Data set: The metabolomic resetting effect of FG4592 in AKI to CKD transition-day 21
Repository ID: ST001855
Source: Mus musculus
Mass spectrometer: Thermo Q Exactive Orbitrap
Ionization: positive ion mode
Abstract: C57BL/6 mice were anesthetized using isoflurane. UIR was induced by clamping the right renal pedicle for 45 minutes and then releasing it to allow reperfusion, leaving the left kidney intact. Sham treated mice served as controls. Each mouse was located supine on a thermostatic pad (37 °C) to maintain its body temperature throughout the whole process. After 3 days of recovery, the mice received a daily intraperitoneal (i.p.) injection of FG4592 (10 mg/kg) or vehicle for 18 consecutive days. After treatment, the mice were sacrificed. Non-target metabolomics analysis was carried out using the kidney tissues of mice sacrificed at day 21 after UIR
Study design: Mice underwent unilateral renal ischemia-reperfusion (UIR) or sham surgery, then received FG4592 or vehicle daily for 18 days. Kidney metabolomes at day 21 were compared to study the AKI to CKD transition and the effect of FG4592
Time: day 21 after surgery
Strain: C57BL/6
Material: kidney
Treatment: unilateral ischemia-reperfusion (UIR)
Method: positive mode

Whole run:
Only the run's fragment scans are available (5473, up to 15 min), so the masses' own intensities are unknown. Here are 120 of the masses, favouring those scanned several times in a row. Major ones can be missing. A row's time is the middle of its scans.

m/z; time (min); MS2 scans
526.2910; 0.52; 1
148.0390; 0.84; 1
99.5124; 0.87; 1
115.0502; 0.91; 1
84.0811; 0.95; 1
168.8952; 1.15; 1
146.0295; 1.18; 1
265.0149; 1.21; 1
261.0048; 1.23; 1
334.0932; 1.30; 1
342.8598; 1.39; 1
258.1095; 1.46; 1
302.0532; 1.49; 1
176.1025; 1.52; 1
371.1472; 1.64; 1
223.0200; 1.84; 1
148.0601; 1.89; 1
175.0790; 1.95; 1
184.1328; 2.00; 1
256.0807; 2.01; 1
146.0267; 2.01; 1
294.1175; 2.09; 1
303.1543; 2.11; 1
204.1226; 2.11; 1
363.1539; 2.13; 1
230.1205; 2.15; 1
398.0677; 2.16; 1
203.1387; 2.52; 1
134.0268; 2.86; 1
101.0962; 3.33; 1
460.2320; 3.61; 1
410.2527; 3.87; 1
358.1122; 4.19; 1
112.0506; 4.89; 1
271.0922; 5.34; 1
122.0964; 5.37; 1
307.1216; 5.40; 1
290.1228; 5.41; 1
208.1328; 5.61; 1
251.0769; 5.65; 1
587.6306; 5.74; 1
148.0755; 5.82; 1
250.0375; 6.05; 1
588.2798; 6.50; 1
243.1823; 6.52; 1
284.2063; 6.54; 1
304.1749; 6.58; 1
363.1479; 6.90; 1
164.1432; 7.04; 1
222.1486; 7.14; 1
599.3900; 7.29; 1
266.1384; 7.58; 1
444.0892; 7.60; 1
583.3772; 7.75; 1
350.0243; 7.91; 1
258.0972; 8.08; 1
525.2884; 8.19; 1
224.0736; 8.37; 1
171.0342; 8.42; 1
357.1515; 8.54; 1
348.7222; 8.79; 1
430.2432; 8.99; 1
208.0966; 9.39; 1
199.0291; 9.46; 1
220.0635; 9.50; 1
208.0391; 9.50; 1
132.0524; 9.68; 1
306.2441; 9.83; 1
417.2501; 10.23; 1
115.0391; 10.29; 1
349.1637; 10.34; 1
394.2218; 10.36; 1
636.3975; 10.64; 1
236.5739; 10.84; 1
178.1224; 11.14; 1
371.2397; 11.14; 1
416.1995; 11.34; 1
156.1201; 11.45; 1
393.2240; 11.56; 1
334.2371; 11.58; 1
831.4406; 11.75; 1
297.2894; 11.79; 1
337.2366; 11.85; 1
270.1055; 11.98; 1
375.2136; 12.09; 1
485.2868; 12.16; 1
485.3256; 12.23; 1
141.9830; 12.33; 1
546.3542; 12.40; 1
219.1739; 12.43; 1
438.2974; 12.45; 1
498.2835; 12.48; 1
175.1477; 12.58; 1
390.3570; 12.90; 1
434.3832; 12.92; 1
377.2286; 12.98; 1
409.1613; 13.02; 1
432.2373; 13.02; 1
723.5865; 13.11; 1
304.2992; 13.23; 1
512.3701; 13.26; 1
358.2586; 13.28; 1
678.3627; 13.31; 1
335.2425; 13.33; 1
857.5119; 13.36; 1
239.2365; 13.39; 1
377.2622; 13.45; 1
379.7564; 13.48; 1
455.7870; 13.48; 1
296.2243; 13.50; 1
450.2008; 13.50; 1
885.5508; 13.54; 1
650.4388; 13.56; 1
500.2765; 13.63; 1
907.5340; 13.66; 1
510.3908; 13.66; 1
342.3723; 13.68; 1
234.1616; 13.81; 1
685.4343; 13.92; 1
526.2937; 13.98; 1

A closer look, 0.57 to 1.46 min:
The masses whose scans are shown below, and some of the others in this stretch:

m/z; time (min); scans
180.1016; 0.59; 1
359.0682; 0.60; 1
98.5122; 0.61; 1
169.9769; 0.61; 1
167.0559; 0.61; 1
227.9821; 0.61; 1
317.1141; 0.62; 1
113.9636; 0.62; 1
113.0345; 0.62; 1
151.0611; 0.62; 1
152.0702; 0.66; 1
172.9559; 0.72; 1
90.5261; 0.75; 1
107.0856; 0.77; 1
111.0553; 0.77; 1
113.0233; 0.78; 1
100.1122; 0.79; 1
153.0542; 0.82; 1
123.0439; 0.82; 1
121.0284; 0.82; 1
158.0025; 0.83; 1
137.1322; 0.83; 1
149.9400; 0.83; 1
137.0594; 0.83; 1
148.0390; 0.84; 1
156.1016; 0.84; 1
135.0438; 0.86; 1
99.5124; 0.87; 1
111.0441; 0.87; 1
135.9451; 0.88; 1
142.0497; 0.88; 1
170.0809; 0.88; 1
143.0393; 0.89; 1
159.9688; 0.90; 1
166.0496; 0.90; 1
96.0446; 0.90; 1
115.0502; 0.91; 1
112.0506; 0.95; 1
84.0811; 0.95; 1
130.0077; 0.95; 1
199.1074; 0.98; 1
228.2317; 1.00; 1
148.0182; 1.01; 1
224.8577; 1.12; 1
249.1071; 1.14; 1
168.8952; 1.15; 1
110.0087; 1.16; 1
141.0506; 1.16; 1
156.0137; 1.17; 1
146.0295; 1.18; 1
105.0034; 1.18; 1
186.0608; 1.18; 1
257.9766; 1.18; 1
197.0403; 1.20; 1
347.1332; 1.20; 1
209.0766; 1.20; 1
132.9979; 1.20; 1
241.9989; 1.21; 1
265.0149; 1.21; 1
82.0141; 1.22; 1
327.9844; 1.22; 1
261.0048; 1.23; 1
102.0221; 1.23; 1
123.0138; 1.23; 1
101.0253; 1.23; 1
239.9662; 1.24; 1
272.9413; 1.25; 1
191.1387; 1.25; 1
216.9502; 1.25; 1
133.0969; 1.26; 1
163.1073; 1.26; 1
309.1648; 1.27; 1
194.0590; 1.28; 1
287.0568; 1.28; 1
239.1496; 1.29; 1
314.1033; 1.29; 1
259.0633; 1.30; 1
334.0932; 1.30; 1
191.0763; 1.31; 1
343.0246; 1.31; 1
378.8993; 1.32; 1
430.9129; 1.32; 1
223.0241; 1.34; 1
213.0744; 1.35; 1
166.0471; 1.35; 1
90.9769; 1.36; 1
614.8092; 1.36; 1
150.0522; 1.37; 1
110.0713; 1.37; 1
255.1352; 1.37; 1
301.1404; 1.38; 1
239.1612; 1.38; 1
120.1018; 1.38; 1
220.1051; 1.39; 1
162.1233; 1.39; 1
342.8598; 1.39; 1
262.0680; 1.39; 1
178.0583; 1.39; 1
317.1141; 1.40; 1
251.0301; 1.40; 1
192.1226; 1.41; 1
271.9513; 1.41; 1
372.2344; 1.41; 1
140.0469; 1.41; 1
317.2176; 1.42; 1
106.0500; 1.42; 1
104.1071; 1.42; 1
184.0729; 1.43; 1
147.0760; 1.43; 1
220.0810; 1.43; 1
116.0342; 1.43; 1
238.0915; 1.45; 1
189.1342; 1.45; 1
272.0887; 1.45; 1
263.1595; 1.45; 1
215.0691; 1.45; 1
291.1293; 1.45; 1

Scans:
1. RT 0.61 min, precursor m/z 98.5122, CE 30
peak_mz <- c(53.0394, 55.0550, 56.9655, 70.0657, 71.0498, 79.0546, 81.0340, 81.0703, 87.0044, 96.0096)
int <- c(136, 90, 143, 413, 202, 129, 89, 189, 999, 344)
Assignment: No confident formula. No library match.

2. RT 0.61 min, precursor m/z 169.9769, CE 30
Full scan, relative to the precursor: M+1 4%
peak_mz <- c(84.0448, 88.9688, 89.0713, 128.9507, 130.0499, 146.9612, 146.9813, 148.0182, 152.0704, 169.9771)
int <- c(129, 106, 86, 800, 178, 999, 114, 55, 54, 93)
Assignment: Reads as iron adduct ion (FeC4H6N2O2+).

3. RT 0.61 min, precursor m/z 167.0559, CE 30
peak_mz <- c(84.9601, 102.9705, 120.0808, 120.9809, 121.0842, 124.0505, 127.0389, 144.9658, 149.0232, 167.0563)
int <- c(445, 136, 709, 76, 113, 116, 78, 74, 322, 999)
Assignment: Ion formula probably C6H7N4O2+. This scan alone may not settle the call. The spectrum may be mixed.

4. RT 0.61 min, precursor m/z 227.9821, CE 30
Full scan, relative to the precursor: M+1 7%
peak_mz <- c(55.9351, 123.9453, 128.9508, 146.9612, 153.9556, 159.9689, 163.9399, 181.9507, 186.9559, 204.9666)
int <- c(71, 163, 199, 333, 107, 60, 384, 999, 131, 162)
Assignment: Likely inorganic or metal-containing ion.

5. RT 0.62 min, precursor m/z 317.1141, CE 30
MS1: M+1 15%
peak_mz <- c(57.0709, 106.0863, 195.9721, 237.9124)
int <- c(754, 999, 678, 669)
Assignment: Ion formula C16H22KO4+; adduct and structure open. Another ion of the same compound would help confirm this.

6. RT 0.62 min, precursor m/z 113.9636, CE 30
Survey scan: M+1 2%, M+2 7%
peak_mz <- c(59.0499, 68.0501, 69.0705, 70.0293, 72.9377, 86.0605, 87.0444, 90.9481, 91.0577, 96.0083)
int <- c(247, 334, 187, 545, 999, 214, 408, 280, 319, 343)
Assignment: Reads as iron adduct ion (FeC2H4NO+).

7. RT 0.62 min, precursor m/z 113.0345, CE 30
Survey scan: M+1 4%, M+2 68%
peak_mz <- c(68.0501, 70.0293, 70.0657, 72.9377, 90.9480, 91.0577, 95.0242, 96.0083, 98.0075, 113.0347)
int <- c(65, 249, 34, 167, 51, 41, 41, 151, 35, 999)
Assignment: Ion C4H5N2O2+, likely [M+H]+ of C4H4N2O2; structure open.

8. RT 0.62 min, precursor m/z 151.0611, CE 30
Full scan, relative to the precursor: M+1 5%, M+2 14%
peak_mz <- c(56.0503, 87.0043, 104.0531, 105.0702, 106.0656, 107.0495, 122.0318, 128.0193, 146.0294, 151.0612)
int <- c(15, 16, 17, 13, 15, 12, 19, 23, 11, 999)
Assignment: Ion formula probably C6H7N4O+. The call may need more than this one scan.

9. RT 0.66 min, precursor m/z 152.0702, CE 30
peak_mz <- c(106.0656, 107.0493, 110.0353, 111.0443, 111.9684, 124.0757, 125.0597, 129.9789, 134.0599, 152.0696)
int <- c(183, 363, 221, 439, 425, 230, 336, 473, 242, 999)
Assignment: Ion formula probably C8H10NO2+. The spectrum may be mixed.
Possible structures (probability):
7% Norepinephrine, NCC(O)c1ccc(O)c(O)c1 as [M+H-H2O]+
3% 2,6,7,8-tetrahydro-1,2-benzoxazin-5-one, O=C1CCCC2=C1C=CNO2 as [M+H]+
90% other
Peaks:
106.0656 C7H8N+ loss of CH2O2
107.0493 C7H7O+ loss of CH3NO
111.0443 C6H7O2+ loss of C2H3N
124.0757 C7H10NO+ loss of CO
125.0597 C7H9O2+ loss of HCN
134.0599 C8H8NO+ loss of H2O
152.0696 C8H10NO2+ (precursor)

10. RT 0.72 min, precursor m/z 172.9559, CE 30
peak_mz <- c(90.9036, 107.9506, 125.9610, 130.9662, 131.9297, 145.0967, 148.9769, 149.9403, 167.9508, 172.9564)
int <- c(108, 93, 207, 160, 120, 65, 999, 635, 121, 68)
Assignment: Likely inorganic or metal-containing ion. The spectrum may be mixed.

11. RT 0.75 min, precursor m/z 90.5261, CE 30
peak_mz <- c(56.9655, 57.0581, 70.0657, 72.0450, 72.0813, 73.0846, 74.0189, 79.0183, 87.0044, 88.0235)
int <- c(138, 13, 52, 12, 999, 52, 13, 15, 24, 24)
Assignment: No confident formula. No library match. The spectrum may be mixed.

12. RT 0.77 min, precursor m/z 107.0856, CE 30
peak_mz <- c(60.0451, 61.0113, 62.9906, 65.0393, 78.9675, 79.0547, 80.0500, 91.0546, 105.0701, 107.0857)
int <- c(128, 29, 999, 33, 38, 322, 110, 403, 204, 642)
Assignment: Ion formula C8H11+; adduct and structure open. The spectrum may be mixed.

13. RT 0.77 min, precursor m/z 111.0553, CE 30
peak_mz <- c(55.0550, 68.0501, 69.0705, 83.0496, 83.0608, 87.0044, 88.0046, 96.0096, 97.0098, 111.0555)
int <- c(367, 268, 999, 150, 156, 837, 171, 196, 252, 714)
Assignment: Ion formula probably C5H7N2O+. The call may need more than this one scan. Much of the strong signal is not assigned to this ion. The spectrum may be mixed.

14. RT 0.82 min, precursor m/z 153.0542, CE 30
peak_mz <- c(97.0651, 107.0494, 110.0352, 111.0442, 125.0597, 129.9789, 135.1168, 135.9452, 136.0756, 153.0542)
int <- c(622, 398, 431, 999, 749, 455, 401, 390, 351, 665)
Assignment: Ion formula C8H9O3+; adduct and structure open. The spectrum may be mixed.

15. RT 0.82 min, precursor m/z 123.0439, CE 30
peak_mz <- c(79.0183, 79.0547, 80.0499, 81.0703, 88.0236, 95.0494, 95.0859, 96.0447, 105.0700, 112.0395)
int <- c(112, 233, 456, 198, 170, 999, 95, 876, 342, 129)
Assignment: Ion formula probably C7H7O2+. The spectrum may be mixed.

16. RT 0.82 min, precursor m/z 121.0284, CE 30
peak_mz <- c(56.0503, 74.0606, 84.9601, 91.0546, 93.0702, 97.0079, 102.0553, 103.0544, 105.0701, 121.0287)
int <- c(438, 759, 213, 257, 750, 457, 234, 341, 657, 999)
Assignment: Ion formula C7H5O2+; adduct and structure open. May be an in-source fragment. The spectrum may be mixed.

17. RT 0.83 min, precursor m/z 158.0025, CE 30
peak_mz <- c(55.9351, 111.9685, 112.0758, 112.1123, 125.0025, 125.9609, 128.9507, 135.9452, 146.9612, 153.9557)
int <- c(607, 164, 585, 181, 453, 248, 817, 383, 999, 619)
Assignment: Reads as iron adduct ion (FeC5H10O2+). The spectrum may be mixed.

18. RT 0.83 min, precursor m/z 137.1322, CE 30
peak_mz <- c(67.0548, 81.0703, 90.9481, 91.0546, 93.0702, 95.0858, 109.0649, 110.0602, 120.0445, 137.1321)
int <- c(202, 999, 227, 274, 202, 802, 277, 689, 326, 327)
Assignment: Ion formula C10H17+; adduct and structure open. The spectrum may be mixed.

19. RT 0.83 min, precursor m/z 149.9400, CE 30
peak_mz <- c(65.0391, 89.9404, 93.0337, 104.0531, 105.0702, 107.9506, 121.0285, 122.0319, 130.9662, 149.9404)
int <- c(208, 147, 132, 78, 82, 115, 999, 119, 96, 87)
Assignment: No confident formula. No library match. The spectrum may be mixed.

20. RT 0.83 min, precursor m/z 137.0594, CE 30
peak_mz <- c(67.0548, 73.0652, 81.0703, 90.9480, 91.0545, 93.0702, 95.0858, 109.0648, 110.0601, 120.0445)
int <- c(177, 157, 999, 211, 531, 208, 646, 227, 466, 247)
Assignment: Ion C8H9O2+, likely [M+H]+ of C8H8O2; structure open. The spectrum may be mixed.
Possible structures for C8H8O2 [M+H]+ (probability):
15% Phenylacetic acid, O=C(O)Cc1ccccc1
85% other
Peaks:
67.0548 C5H7+ loss of C3H2O2
81.0703 C6H9+ loss of C2O2
91.0545 C7H7+ loss of CH2O2
93.0702 C7H9+ loss of CO2
109.0648 C7H9O+ loss of CO

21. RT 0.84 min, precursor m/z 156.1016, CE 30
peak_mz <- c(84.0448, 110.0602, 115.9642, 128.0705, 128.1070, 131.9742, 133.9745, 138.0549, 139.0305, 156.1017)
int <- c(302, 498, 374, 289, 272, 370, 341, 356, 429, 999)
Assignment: Ion formula C8H14NO2+; adduct and structure open. The spectrum may be mixed.

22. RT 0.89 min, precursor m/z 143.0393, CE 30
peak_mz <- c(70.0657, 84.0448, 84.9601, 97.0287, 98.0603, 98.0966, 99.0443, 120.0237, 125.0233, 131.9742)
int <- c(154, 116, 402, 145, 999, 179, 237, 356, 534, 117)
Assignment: Low-mass fragments fit 98.0603 C5H8NO+, 84.0448 C4H6NO+, 70.0657 C4H8N+. Often a marker: 70.0657 (proline immonium); isomers are possible. No confident formula. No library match. The spectrum may be mixed.

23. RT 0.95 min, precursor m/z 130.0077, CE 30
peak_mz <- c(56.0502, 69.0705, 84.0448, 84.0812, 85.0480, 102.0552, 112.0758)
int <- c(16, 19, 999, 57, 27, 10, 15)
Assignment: No confident formula. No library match. The spectrum may be mixed.

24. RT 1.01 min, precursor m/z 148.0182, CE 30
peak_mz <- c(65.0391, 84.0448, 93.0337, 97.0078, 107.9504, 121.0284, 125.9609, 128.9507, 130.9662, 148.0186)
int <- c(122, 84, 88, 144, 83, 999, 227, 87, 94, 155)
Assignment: Low-mass fragments fit 84.0448 C4H6NO+, 65.0391 C5H5+. No confident formula. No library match. The spectrum may be mixed.

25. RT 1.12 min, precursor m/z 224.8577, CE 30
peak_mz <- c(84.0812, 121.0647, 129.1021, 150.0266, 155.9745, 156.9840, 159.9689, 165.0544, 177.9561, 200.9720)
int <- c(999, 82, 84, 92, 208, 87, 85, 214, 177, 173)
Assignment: No confident formula. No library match. The spectrum may be mixed.

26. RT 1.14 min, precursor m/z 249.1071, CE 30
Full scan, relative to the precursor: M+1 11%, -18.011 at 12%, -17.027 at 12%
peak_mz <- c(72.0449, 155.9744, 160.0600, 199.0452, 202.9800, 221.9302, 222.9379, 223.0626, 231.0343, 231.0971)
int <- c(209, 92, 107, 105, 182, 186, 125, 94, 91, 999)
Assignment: Losses from the precursor: H2O to 231.0971. Formula candidates: C9H17N2O6+, score 0.79. If right, neutral C9H16N2O6, [M+H]+. If C9H17N2O6+: fragments: 231.0971 C9H15N2O5+, 160.0600 C6H10NO4+, 72.0449 C3H6NO+. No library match.

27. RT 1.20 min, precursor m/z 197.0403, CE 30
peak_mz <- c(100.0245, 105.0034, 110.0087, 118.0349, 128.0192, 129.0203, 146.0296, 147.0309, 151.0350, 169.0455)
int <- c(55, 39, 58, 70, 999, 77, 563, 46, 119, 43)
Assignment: Reads as magnesium adduct ion (MgC6H9N2O4+).

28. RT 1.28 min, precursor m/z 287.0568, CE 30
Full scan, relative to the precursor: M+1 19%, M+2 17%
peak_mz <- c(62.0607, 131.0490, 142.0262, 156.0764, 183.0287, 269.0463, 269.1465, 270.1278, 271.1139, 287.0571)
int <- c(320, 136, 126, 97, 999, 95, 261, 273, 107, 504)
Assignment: Low-mass fragments fit 62.0607 C2H8NO+. Formula candidates: C11H12N4NaO2S+, score 0.10. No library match.

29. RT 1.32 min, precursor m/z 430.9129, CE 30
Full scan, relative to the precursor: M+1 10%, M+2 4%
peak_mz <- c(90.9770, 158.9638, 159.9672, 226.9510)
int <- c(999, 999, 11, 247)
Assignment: Likely salt cluster ion.

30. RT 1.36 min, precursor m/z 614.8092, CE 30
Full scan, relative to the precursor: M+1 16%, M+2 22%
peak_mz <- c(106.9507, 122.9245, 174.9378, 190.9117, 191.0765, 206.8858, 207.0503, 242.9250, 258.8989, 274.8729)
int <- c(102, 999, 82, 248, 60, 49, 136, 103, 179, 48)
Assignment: Likely inorganic or metal-containing ion.

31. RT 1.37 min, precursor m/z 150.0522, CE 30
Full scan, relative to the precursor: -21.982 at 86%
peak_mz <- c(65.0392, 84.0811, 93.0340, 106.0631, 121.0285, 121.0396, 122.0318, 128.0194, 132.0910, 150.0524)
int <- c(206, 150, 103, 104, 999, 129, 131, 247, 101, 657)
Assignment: Ion formula probably C6H9NNaO2+. Another ion of the same compound would help confirm this.

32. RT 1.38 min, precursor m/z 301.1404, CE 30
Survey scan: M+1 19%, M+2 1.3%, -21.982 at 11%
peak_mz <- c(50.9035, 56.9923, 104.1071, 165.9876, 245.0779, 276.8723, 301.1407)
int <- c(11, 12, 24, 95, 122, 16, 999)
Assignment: Ion formula probably C16H22NaO4+.

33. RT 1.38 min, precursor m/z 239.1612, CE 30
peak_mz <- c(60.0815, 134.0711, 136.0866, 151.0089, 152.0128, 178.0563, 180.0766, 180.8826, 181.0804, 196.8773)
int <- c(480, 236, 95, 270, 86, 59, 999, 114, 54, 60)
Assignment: Low-mass fragments fit 136.0866 C7H10N3+, 134.0711 C7H8N3+, 60.0815 C3H10N+. No confident formula. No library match. The spectrum may be mixed.

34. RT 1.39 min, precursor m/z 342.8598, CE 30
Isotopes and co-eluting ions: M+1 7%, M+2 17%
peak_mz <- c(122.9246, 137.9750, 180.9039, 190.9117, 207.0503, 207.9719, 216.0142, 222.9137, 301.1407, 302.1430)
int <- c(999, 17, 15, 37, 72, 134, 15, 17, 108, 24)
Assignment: Likely inorganic or metal-containing ion.

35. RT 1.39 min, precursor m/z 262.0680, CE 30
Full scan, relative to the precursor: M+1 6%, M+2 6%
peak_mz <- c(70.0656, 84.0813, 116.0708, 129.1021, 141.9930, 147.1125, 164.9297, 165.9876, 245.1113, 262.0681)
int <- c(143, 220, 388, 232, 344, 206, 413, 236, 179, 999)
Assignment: Ion formula C8H17KNO6+; adduct and structure open. Another ion of the same compound would help confirm this.

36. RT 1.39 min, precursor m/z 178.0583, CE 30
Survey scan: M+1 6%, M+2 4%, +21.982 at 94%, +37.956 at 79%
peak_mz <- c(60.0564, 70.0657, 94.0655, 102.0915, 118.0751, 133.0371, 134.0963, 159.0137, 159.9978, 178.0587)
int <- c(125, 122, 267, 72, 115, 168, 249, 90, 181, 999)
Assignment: Ion formula C6H9N3NaO2+; adduct and structure open. This scan alone may not settle the call.

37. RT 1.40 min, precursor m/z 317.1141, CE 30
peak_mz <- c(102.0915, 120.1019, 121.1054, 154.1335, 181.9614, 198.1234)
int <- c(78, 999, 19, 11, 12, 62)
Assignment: Ion formula probably C16H22KO4+. Another ion of the same compound would help confirm this. Much of the strong signal is not assigned to this ion. The spectrum may be mixed.

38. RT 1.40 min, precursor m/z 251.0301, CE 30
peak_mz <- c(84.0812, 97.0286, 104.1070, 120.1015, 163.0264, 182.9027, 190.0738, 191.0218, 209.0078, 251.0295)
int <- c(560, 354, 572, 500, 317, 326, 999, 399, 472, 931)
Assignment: Low-mass fragments fit 97.0286 C5H5O2+. No confident formula. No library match.

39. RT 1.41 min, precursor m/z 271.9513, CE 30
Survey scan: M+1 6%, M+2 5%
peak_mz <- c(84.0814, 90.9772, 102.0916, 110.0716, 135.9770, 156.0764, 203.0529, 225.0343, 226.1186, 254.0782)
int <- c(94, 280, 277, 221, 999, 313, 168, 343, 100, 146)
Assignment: No confident formula. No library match.

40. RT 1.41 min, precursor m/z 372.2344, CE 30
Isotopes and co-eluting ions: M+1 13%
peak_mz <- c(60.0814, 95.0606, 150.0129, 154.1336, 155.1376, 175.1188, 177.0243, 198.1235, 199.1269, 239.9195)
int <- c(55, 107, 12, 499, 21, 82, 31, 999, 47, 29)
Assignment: Low-mass fragments fit 154.1336 C8H16N3+, 95.0606 C5H7N2+, 60.0814 C3H10N+. Formula candidates: C15H30N7O4+, score 0.12. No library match.

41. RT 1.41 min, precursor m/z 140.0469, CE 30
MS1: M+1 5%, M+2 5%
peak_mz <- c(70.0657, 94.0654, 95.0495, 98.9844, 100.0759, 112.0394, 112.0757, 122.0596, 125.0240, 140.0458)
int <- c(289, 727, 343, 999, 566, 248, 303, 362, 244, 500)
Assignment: Ion formula probably C5H11KNO+. Another ion of the same compound would help confirm this.

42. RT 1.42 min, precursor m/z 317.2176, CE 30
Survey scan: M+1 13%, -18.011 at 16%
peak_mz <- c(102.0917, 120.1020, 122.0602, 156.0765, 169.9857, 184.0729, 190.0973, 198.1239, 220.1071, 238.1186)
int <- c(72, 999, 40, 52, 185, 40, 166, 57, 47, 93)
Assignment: Ion formula probably C14H29N4O4+.
Peaks:
102.0917 C5H12NO+
120.1020 C5H14NO2+ loss of C9H15N3O2
122.0602 C7H8NO+
156.0765 C6H10N3O2+ loss of C8H19NO2
198.1239 C9H16N3O2+ loss of C5H13NO2

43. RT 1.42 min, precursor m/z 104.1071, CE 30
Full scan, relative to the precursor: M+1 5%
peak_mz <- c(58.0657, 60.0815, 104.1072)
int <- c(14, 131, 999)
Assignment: Ion formula C5H14NO+; adduct and structure open. Class: Organonitrogen compounds. May be an in-source fragment.
Peaks:
58.0657 C3H8N+ loss of C2H6O
60.0815 C3H10N+ loss of C2H4O
104.1072 C5H14NO+ (precursor)

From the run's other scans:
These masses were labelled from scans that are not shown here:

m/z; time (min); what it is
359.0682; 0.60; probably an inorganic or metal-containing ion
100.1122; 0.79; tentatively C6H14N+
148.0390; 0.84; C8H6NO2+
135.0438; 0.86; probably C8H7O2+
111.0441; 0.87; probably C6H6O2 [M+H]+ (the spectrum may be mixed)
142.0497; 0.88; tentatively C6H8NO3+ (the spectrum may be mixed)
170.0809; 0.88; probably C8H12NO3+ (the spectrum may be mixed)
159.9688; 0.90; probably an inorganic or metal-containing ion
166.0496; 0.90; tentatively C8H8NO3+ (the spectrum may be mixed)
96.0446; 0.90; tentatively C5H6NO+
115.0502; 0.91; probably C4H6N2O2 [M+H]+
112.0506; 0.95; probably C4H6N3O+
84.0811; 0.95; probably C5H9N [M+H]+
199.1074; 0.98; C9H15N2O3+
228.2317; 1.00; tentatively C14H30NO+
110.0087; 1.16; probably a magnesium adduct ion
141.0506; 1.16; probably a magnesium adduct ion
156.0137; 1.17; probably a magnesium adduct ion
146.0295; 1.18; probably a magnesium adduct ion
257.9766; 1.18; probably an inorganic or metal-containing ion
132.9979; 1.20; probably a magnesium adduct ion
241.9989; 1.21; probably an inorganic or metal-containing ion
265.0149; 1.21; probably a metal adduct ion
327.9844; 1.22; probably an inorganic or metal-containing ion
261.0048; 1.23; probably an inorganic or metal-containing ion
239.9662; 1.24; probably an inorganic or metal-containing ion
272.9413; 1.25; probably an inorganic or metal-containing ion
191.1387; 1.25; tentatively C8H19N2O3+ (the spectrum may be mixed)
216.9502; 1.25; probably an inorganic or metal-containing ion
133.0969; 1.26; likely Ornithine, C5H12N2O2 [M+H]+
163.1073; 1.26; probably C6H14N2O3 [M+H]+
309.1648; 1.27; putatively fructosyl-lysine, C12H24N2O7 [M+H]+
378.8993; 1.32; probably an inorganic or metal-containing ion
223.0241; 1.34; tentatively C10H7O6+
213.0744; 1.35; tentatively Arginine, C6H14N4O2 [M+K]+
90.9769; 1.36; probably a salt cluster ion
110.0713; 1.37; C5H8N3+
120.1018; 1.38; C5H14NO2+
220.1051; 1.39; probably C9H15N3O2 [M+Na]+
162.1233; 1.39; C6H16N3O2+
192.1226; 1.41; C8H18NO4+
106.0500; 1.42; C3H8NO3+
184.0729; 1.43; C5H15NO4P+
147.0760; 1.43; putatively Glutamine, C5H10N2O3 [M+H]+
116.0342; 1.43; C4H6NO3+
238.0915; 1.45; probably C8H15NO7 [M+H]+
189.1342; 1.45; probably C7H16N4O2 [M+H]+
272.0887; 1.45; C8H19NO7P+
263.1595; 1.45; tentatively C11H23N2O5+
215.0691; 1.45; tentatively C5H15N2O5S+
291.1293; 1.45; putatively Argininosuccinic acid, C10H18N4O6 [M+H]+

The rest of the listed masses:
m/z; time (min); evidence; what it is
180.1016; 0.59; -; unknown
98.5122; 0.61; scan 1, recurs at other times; unknown (perhaps background, or a peak's tail)
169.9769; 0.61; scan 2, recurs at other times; probably an iron adduct ion (perhaps background, or a peak's tail)
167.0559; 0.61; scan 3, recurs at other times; tentatively C6H7N4O2+ (the spectrum may be mixed) (perhaps background, or a peak's tail)
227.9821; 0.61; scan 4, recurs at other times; probably an inorganic or metal-containing ion (perhaps background, or a peak's tail)
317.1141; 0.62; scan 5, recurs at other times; probably C16H22KO4+ (perhaps background, or a peak's tail)
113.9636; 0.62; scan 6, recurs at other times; probably an iron adduct ion (perhaps background, or a peak's tail)
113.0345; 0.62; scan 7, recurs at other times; probably C4H4N2O2 [M+H]+ (perhaps background, or a peak's tail)
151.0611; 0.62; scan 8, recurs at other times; tentatively C6H7N4O+ (perhaps background, or a peak's tail)
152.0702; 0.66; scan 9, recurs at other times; tentatively C8H10NO2+ (the spectrum may be mixed) (perhaps background, or a peak's tail)
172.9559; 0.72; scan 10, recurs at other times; probably an inorganic or metal-containing ion (perhaps background, or a peak's tail)
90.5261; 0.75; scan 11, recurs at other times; unknown (perhaps background, or a peak's tail)
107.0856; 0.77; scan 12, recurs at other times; probably C8H11+ (the spectrum may be mixed) (perhaps background, or a peak's tail)
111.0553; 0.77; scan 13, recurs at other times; tentatively C5H7N2O+ (the spectrum may be mixed) (perhaps background, or a peak's tail)
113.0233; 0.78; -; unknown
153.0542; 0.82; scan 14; probably C8H9O3+ (the spectrum may be mixed)
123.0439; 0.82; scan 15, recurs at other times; tentatively C7H7O2+ (the spectrum may be mixed) (perhaps background, or a peak's tail)
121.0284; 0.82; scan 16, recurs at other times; probably C7H5O2+ (the spectrum may be mixed) (perhaps background, or a peak's tail)
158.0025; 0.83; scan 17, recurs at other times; probably an iron adduct ion (perhaps background, or a peak's tail)
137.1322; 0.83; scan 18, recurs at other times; probably C10H17+ (the spectrum may be mixed) (perhaps background, or a peak's tail)
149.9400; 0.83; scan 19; unknown
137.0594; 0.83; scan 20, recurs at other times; probably C8H8O2 [M+H]+ (the spectrum may be mixed) (perhaps background, or a peak's tail)
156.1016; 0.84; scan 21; probably C8H14NO2+ (the spectrum may be mixed)
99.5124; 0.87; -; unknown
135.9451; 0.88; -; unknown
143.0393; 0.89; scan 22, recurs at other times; unknown (perhaps background, or a peak's tail)
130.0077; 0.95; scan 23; unknown
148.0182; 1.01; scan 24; unknown
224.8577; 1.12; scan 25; unknown
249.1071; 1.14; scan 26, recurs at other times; unknown (perhaps background, or a peak's tail)
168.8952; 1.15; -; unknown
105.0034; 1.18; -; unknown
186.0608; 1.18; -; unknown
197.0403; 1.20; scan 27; probably a magnesium adduct ion
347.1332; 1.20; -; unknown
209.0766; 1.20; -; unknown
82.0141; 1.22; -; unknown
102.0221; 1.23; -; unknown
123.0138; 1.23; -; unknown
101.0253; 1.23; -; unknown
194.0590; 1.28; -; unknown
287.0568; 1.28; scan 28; unknown
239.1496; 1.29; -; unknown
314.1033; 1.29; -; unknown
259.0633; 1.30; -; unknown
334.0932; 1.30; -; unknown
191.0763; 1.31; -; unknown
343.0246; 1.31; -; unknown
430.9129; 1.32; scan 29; probably a salt cluster ion
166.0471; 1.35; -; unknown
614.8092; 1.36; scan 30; probably an inorganic or metal-containing ion
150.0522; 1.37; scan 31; tentatively C6H9NNaO2+
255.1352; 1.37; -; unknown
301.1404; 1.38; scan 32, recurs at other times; tentatively C16H22NaO4+ (perhaps background, or a peak's tail)
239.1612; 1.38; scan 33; unknown
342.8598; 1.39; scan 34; probably an inorganic or metal-containing ion
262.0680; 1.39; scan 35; probably C8H17KNO6+
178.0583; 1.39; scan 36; probably C6H9N3NaO2+
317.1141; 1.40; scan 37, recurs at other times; tentatively C16H22KO4+ (the spectrum may be mixed) (perhaps background, or a peak's tail)
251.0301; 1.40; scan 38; unknown
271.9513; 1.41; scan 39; unknown
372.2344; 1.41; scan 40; unknown
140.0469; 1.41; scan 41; tentatively C5H11KNO+
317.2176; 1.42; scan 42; tentatively C14H29N4O4+
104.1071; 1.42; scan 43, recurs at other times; C5H14NO+ (perhaps background, or a peak's tail)
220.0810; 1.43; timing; probably [M+H-H2O]+ of the molecule that gives 238.0915 (C8H15NO7)

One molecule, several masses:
- At 1.45 min, 2 masses probably come from one molecule, C8H15NO7: 238.0915 [M+H]+ and 220.0810 [M+H-H2O]+.